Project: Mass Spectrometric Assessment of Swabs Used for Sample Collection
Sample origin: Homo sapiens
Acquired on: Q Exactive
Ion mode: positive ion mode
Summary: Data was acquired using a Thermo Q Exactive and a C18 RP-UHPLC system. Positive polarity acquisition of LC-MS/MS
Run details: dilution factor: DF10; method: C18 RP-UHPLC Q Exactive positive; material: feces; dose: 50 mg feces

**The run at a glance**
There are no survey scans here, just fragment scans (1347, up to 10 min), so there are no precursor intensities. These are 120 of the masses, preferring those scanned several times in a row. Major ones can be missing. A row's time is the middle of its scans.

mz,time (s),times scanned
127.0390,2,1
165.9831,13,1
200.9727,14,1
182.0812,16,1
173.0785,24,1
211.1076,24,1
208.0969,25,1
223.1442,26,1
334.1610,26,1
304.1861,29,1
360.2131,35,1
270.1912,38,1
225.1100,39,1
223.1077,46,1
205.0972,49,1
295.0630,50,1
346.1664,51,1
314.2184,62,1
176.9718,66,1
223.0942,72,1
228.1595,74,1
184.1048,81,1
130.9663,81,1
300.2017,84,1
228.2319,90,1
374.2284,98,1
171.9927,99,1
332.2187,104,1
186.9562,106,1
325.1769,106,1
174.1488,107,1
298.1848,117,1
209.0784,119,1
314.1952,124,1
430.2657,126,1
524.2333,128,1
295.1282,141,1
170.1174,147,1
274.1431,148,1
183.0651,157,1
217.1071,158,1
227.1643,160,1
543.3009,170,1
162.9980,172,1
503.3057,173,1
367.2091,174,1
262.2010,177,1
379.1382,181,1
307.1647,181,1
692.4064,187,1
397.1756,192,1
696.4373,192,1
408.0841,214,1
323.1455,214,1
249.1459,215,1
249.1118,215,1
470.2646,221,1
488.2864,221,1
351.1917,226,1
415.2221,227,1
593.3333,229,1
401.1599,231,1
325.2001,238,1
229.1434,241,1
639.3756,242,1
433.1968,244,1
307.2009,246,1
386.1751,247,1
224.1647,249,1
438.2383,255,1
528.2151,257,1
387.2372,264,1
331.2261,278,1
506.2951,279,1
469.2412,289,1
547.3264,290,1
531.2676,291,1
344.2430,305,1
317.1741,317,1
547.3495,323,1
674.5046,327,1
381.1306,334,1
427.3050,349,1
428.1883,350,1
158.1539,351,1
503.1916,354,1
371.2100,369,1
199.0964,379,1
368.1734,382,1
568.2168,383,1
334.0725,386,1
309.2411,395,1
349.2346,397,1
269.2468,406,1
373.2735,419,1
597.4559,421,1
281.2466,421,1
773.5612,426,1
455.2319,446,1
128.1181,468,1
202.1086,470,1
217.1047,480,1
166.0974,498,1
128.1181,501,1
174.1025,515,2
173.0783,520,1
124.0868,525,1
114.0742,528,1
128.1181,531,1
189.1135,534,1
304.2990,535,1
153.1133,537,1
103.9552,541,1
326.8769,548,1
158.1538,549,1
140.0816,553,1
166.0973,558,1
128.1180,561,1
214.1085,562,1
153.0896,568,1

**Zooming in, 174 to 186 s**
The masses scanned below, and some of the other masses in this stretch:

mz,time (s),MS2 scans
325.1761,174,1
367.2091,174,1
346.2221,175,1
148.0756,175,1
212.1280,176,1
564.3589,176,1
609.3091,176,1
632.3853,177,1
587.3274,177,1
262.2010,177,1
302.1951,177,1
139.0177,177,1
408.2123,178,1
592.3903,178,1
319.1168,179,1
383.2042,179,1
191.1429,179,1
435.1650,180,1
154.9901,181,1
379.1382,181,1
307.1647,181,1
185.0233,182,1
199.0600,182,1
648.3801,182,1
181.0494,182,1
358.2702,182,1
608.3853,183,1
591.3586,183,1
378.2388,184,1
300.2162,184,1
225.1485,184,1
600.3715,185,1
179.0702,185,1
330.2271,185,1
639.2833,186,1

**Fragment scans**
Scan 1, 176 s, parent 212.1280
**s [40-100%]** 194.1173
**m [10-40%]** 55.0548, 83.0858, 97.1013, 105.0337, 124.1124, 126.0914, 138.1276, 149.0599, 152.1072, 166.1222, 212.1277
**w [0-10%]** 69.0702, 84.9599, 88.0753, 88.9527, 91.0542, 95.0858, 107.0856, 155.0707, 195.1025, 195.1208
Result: Ion C11H18NO3+, likely [M+H]+ of C11H17NO3; structure open. (p = 0.83).
Peak assignments:
55.0548 C4H7+
69.0702 C5H9+
83.0858 C6H11+
88.0753 C4H10NO+
91.0542 C7H7+
95.0858 C7H11+
97.1013 C7H13+
105.0337 C7H5O+
107.0856 C8H11+
124.1124 C8H14N+ loss of C3H4O3
126.0914 C7H12NO+ loss of C4H6O2
138.1276 C9H16N+ loss of C2H2O3
149.0599 C9H9O2+
152.1072 C9H14NO+ loss of C2H4O2
166.1222 C10H16NO+ loss of CH2O2
194.1173 C11H16NO2+ loss of H2O
195.1025 C11H15O3+ loss of NH3
212.1277 C11H18NO3+ (precursor)

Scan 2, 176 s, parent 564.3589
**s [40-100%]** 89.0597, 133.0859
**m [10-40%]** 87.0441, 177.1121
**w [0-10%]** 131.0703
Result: Putatively dodecaethylene glycol (C24H50O13, [M+NH4]+): C(COCCOCCOCCOCCOCCOCCO)OCCOCCOCCOCCOCCO. Compound class: Organic oxygen compounds / Organooxygen compounds.
Peak assignments:
87.0441 C4H7O2+
89.0597 C4H9O2+
131.0703 C6H11O3+
133.0859 C6H13O3+
177.1121 C8H17O4+

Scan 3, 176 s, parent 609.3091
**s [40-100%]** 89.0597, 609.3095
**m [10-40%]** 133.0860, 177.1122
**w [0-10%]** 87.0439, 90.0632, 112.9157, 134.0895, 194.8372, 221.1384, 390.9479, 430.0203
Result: Tentative composition C26H50NaO14+. Another ion of the same compound would help confirm this. (p = 0.75).
Peak assignments:
87.0439 C4H7O2+
89.0597 C4H9O2+
133.0860 C6H13O3+
177.1122 C8H17O4+
609.3095 C26H50NaO14+ (precursor)

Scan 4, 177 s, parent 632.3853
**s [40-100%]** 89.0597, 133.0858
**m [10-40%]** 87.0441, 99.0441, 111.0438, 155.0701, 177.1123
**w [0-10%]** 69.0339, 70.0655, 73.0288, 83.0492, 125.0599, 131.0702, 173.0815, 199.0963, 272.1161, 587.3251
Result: Tentative composition C28H58NO14+. (p = 0.59).
Peak assignments:
69.0339 C4H5O+
73.0288 C3H5O2+
83.0492 C5H7O+
87.0441 C4H7O2+
89.0597 C4H9O2+
99.0441 C5H7O2+
111.0438 C6H7O2+
125.0599 C7H9O2+
131.0702 C6H11O3+
133.0858 C6H13O3+
155.0701 C8H11O3+
177.1123 C8H17O4+
199.0963 C10H15O4+
587.3251 C26H51O14+ loss of C2H7N

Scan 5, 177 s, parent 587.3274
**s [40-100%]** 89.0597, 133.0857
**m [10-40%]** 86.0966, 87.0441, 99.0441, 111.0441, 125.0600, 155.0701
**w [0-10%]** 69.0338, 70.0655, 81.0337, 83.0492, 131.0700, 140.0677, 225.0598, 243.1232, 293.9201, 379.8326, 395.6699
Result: Low-mass fragments fit 125.0600 C7H9O2+, 89.0597 C4H9O2+, 87.0441 C4H7O2+, 86.0966 C5H12N+, 70.0655 C4H8N+, 69.0338 C4H5O+. No formula scored well. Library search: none.

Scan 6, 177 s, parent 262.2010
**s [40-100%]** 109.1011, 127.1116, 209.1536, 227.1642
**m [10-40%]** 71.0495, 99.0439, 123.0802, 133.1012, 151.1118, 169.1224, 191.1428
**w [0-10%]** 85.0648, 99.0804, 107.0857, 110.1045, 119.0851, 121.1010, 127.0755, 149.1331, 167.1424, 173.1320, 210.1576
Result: Ion C13H28NO4+, likely [M+NH4]+ of C13H24O4; structure open. (p = 0.98).
Peak assignments:
71.0495 C4H7O+
99.0439 C5H7O2+
99.0804 C6H11O+
107.0857 C8H11+
109.1011 C8H13+
119.0851 C9H11+
121.1010 C9H13+
123.0802 C8H11O+
127.0755 C7H11O2+
127.1116 C8H15O+
133.1012 C10H13+
149.1331 C11H17+
151.1118 C10H15O+
167.1424 C11H19O+
169.1224 C10H17O2+
173.1320 C13H17+
191.1428 C13H19O+
209.1536 C13H21O2+ loss of 2 H2O + NH3
227.1642 C13H23O3+ loss of H2O + NH3
Chance of each structure for C13H24O4 [M+NH4]+:
CC(=O)CCC(O)C1(C)CCC(C(C)(C)O)O1: 11%
other: 89%

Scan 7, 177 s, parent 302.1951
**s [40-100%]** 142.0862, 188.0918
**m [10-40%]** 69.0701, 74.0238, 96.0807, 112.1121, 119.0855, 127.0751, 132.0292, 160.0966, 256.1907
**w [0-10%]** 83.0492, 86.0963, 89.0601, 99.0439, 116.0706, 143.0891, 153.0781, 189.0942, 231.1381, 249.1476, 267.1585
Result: Composition C15H28NO5+; not identified further. (p = 0.99).
Peak assignments:
69.0701 C5H9+
74.0238 C2H4NO2+
96.0807 C6H10N+
99.0439 C5H7O2+
112.1121 C7H14N+
119.0855 C9H11+
127.0751 C7H11O2+
132.0292 C4H6NO4+
142.0862 C7H12NO2+
160.0966 C7H14NO3+
188.0918 C8H14NO4+
231.1381 C15H19O2+
249.1476 C15H21O3+ loss of 2 H2O + NH3
256.1907 C14H26NO3+ loss of CH2O2

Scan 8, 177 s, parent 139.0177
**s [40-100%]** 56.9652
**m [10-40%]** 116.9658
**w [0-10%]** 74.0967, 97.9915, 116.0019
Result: Reads as inorganic or metal-containing ion. (p = 0.80)

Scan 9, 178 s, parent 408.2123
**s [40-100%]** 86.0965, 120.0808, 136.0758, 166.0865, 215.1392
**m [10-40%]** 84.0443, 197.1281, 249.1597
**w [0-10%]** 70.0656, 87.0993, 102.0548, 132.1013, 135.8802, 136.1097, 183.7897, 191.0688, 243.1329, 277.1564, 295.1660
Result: Tentatively Glu-Ile-Phe, CCC(C)C(NC(=O)C(N)CCC(=O)O)C(=O)NC(Cc1ccccc1)C(=O)O or a related isomer (C20H29N3O6, [M+H]+). (p = 0.53). Class: Polypeptides.
Peak assignments:
70.0656 C4H8N+
84.0443 C4H6NO+
86.0965 C5H12N+
102.0548 C4H8NO2+
120.0808 C8H10N+
132.1013 C6H14NO2+
136.0758 C8H10NO+
166.0865 C9H12NO2+
197.1281 C10H17N2O2+
215.1392 C10H19N2O3+
243.1329 C11H19N2O4+
249.1597 C14H21N2O2+
295.1660 C15H23N2O4+

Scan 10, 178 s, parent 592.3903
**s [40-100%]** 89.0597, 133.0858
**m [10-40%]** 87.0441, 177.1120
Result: Ion C26H58NO13+, likely [M+NH4]+ of C26H54O13; structure open. (p = 0.82).
Peak assignments:
87.0441 C4H7O2+
89.0597 C4H9O2+
133.0858 C6H13O3+
177.1120 C8H17O4+
Chance of each structure for C26H54O13 [M+NH4]+:
CCOCCOCCOCCOCCOCCOCCOCCOCCOCCOCCOCCOCCO: 16%
OCCOCCOCCOCCOCCOCCCCOCCOCCOCCOCCOCCOCCO: 9%
other: 75%

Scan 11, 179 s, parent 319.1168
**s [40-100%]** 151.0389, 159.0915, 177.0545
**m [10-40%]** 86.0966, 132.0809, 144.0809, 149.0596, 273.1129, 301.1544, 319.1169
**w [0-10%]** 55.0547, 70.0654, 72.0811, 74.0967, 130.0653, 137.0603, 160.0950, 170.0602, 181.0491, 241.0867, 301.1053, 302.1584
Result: Low-mass fragments fit 159.0915 C10H11N2+, 144.0809 C10H10N+, 132.0809 C9H10N+, 86.0966 C5H12N+, 74.0967 C4H12N+, 70.0654 C4H8N+. No formula scored well. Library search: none.

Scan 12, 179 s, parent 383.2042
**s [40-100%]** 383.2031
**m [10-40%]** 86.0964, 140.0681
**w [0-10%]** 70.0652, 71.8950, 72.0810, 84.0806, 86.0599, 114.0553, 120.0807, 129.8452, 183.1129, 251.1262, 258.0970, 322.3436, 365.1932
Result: Mass differences fit H2O to 365.1932. Low-mass fragments fit 120.0807 C8H10N+, 114.0553 C5H8NO2+, 86.0964 C5H12N+, 86.0599 C4H8NO+, 84.0806 C5H10N+, 72.0810 C4H10N+, 70.0652 C4H8N+. No formula scored well. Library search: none.

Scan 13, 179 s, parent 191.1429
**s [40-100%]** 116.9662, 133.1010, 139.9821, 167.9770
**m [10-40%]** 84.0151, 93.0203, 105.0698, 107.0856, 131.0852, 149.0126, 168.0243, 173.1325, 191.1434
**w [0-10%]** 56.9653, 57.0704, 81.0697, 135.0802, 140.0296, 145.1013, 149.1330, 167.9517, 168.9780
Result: Composition C13H19O+; not identified further. A better scan would help confirm this. Some main peaks are unassigned, so the spectrum may be mixed.

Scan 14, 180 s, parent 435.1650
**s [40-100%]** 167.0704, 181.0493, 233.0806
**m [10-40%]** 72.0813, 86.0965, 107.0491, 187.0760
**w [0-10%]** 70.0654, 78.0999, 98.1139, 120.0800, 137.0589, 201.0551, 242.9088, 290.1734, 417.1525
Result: Low-mass fragments fit 120.0800 C8H10N+, 86.0965 C5H12N+, 72.0813 C4H10N+, 70.0654 C4H8N+. No formula scored well. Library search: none.

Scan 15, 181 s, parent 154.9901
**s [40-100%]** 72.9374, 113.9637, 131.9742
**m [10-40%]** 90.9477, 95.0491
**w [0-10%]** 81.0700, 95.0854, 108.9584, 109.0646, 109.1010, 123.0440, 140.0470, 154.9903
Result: Reads as inorganic or metal-containing ion. (p = 0.80)

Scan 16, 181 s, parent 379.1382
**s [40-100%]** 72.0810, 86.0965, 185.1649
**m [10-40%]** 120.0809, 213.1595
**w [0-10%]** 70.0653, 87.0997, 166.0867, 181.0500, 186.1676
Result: Low-mass fragments fit 120.0809 C8H10N+, 86.0965 C5H12N+, 72.0810 C4H10N+. No formula scored well. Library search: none.

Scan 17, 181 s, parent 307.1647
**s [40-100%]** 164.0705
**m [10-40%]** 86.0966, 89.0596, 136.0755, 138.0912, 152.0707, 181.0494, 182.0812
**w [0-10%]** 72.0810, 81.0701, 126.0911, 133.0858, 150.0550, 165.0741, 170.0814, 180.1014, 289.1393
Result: Composition C16H23N2O4+; not identified further. A better scan would help confirm this. (p = 0.93).
Peak assignments:
86.0966 C5H12N+
126.0911 C7H12NO+
136.0755 C8H10NO+
138.0912 C8H12NO+
152.0707 C8H10NO2+
164.0705 C9H10NO2+
170.0814 C8H12NO3+
181.0494 C9H9O4+
182.0812 C9H12NO3+

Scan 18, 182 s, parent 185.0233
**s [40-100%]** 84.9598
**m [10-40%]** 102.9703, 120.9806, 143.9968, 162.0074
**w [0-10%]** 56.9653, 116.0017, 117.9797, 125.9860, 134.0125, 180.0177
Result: Reads as calcium adduct ion (CaC5H9N2O3+). (p = 0.93)

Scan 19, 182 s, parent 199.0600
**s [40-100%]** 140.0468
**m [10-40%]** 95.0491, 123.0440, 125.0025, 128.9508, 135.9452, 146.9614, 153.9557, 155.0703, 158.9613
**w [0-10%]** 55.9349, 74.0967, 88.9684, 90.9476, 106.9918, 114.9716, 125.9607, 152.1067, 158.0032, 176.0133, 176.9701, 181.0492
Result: Ion C9H11O5+, likely [M+H]+ of C9H10O5; structure open. (p = 0.96). Class: Benzene and substituted derivatives.
Peak assignments:
95.0491 C6H7O+
123.0440 C7H7O2+ loss of C2H4O3
140.0468 C7H8O3+•
155.0703 C8H11O3+ loss of CO2
181.0492 C9H9O4+ loss of H2O

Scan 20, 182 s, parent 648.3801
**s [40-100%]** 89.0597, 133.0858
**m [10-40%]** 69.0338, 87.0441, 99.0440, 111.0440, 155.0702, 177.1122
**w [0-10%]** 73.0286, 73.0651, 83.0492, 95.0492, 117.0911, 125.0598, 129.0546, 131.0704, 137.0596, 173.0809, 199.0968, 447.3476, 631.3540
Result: Ion C28H58NO15+, likely [M+NH4]+ of C28H54O15; structure open. (p = 0.97).
Peak assignments:
69.0338 C4H5O+
73.0286 C3H5O2+
83.0492 C5H7O+
87.0441 C4H7O2+
89.0597 C4H9O2+
99.0440 C5H7O2+
111.0440 C6H7O2+
125.0598 C7H9O2+
131.0704 C6H11O3+
133.0858 C6H13O3+
137.0596 C8H9O2+
155.0702 C8H11O3+
173.0809 C8H13O4+
177.1122 C8H17O4+
199.0968 C10H15O4+
Chance of each structure for C28H54O15 [M+NH4]+:
OCCOCCOCCOCCOCCOCCOC1COC2C(OCCOCCOCCOCCOCCO)COC12 (in silico): 14%
other: 86%

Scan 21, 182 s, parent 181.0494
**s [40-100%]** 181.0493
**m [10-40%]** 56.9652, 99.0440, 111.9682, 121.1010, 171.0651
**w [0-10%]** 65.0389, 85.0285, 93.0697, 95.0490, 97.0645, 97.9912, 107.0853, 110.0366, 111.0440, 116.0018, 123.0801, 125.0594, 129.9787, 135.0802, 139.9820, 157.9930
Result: Composition C9H9O4+; not identified further.

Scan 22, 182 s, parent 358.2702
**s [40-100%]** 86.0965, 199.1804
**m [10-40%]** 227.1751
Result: Ion C18H36N3O4+, likely [M+H]+ of C18H35N3O4; structure open. (p = 0.98).
Peak assignments:
86.0965 C5H12N+
199.1804 C11H23N2O+
227.1751 C12H23N2O2+
Chance of each structure for C18H35N3O4 [M+H]+:
Leu-leu-leu, CC(C)CC(N)C(=O)NC(CC(C)C)C(=O)NC(CC(C)C)C(=O)O: 15%
Ile-Ile-Ile, CCC(C)C(N)C(=O)NC(C(=O)NC(C(=O)O)C(C)CC)C(C)CC: 4%
other: 81%

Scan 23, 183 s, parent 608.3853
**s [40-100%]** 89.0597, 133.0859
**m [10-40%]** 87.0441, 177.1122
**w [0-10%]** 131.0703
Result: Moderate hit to HO-PEG13-OH, OCCOCCOCCOCCOCCOCCOCCOCCOCCOCCOCCOCCOCCO; C26H54O14 as [M+NH4]+. The formula is firmer than the structure.
Peak assignments:
87.0441 C4H7O2+
89.0597 C4H9O2+
133.0859 C6H13O3+
177.1122 C8H17O4+

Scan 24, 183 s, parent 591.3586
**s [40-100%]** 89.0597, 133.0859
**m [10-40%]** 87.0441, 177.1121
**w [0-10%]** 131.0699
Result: Appears at about the same time as scan 23, and together they fit one molecule, C26H54O14, as [M+NH4]+ there and [M+H]+ here. [M+H]+ of HO-PEG13-OH (C26H54O14); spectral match. OCCOCCOCCOCCOCCOCCOCCOCCOCCOCCOCCOCCOCCO.
Peak assignments:
87.0441 C4H7O2+
89.0597 C4H9O2+
131.0699 C6H11O3+
133.0859 C6H13O3+
177.1121 C8H17O4+

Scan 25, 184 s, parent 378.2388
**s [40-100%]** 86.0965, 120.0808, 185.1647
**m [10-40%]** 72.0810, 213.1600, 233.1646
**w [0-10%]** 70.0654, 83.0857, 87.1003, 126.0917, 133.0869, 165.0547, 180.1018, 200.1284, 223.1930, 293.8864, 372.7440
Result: Ion C20H32N3O4+, likely [M+H]+ of C20H31N3O4; structure open. (p = 0.97).
Peak assignments:
70.0654 C4H8N+
72.0810 C4H10N+
86.0965 C5H12N+
120.0808 C8H10N+
185.1647 C10H21N2O+
213.1600 C11H21N2O2+
233.1646 C14H21N2O+
Chance of each structure for C20H31N3O4 [M+H]+:
Val-Leu-Phe, CC(C)CC(NC(=O)C(N)C(C)C)C(=O)NC(Cc1ccccc1)C(=O)O: 19%
Val-Ile-Phe, CCC(C)C(NC(=O)C(N)C(C)C)C(=O)NC(Cc1ccccc1)C(=O)O: 8%
other: 73%

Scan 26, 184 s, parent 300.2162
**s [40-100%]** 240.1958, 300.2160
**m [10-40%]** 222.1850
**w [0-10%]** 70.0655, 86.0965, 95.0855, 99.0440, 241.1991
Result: Ion C16H30NO4+, likely [M+H]+ of C16H29NO4; structure open. (p = 0.86).
Peak assignments:
70.0655 C4H8N+
222.1850 C14H24NO+ loss of C2H6O3
240.1958 C14H26NO2+ loss of C2H4O2
300.2160 C16H30NO4+ (precursor)
Chance of each structure for C16H29NO4 [M+H]+:
CC(=O)OC1CCC(CCCCCCCC(=O)O)NC1C (in silico): 14%
CCCCCC=CCCCNC(C(=O)O)C(C)OC(C)=O: 10%
10-methoxy-10-oxo-9-piperidin-1-yldecanoic acid, COC(=O)C(CCCCCCCC(=O)O)N1CCCCC1: 3%
other: 73%

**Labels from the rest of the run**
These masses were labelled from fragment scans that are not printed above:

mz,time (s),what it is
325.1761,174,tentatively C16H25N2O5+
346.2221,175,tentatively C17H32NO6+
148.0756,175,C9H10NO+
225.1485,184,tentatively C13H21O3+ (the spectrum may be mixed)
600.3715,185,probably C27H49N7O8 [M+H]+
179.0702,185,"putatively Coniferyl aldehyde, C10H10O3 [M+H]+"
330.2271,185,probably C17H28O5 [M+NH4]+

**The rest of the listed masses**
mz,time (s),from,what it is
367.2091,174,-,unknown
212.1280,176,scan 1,probably C11H17NO3 [M+H]+
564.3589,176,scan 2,"putatively dodecaethylene glycol, C24H50O13 [M+NH4]+, usually a lab contaminant"
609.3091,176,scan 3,tentatively C26H50NaO14+
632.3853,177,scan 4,tentatively C28H58NO14+
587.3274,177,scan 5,unknown
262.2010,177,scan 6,probably C13H24O4 [M+NH4]+
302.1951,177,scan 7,C15H28NO5+
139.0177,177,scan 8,probably an inorganic or metal-containing ion
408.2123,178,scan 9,"tentatively Glu-Ile-Phe or an isomer, C20H29N3O6 [M+H]+"
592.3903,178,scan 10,"probably C26H54O13 [M+NH4]+, in a PEG-type series, so probably a contaminant"
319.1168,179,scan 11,unknown
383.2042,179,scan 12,unknown
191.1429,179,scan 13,probably C13H19O+ (the spectrum may be mixed)
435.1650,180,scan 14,unknown
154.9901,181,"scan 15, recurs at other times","probably an inorganic or metal-containing ion (perhaps background, or a peak's tail)"
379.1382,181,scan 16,unknown
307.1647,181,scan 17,probably C16H23N2O4+
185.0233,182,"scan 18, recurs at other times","probably a calcium adduct ion (perhaps background, or a peak's tail)"
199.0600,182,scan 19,probably C9H10O5 [M+H]+
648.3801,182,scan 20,probably C28H54O15 [M+NH4]+
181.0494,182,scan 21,probably C9H9O4+
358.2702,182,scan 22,probably C18H35N3O4 [M+H]+
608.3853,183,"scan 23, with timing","probably [M+NH4]+ of the molecule that gives 591.3586 (putatively HO-PEG13-OH), usually a lab contaminant"
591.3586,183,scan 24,"putatively HO-PEG13-OH, C26H54O14 [M+H]+, usually a lab contaminant"
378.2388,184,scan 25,probably C20H31N3O4 [M+H]+
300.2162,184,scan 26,probably C16H29NO4 [M+H]+
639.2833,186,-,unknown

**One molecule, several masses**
- At 183 s, 2 masses probably come from one molecule, putatively HO-PEG13-OH (C26H54O14), usually a lab contaminant: 591.3586 [M+H]+ and 608.3853 [M+NH4]+.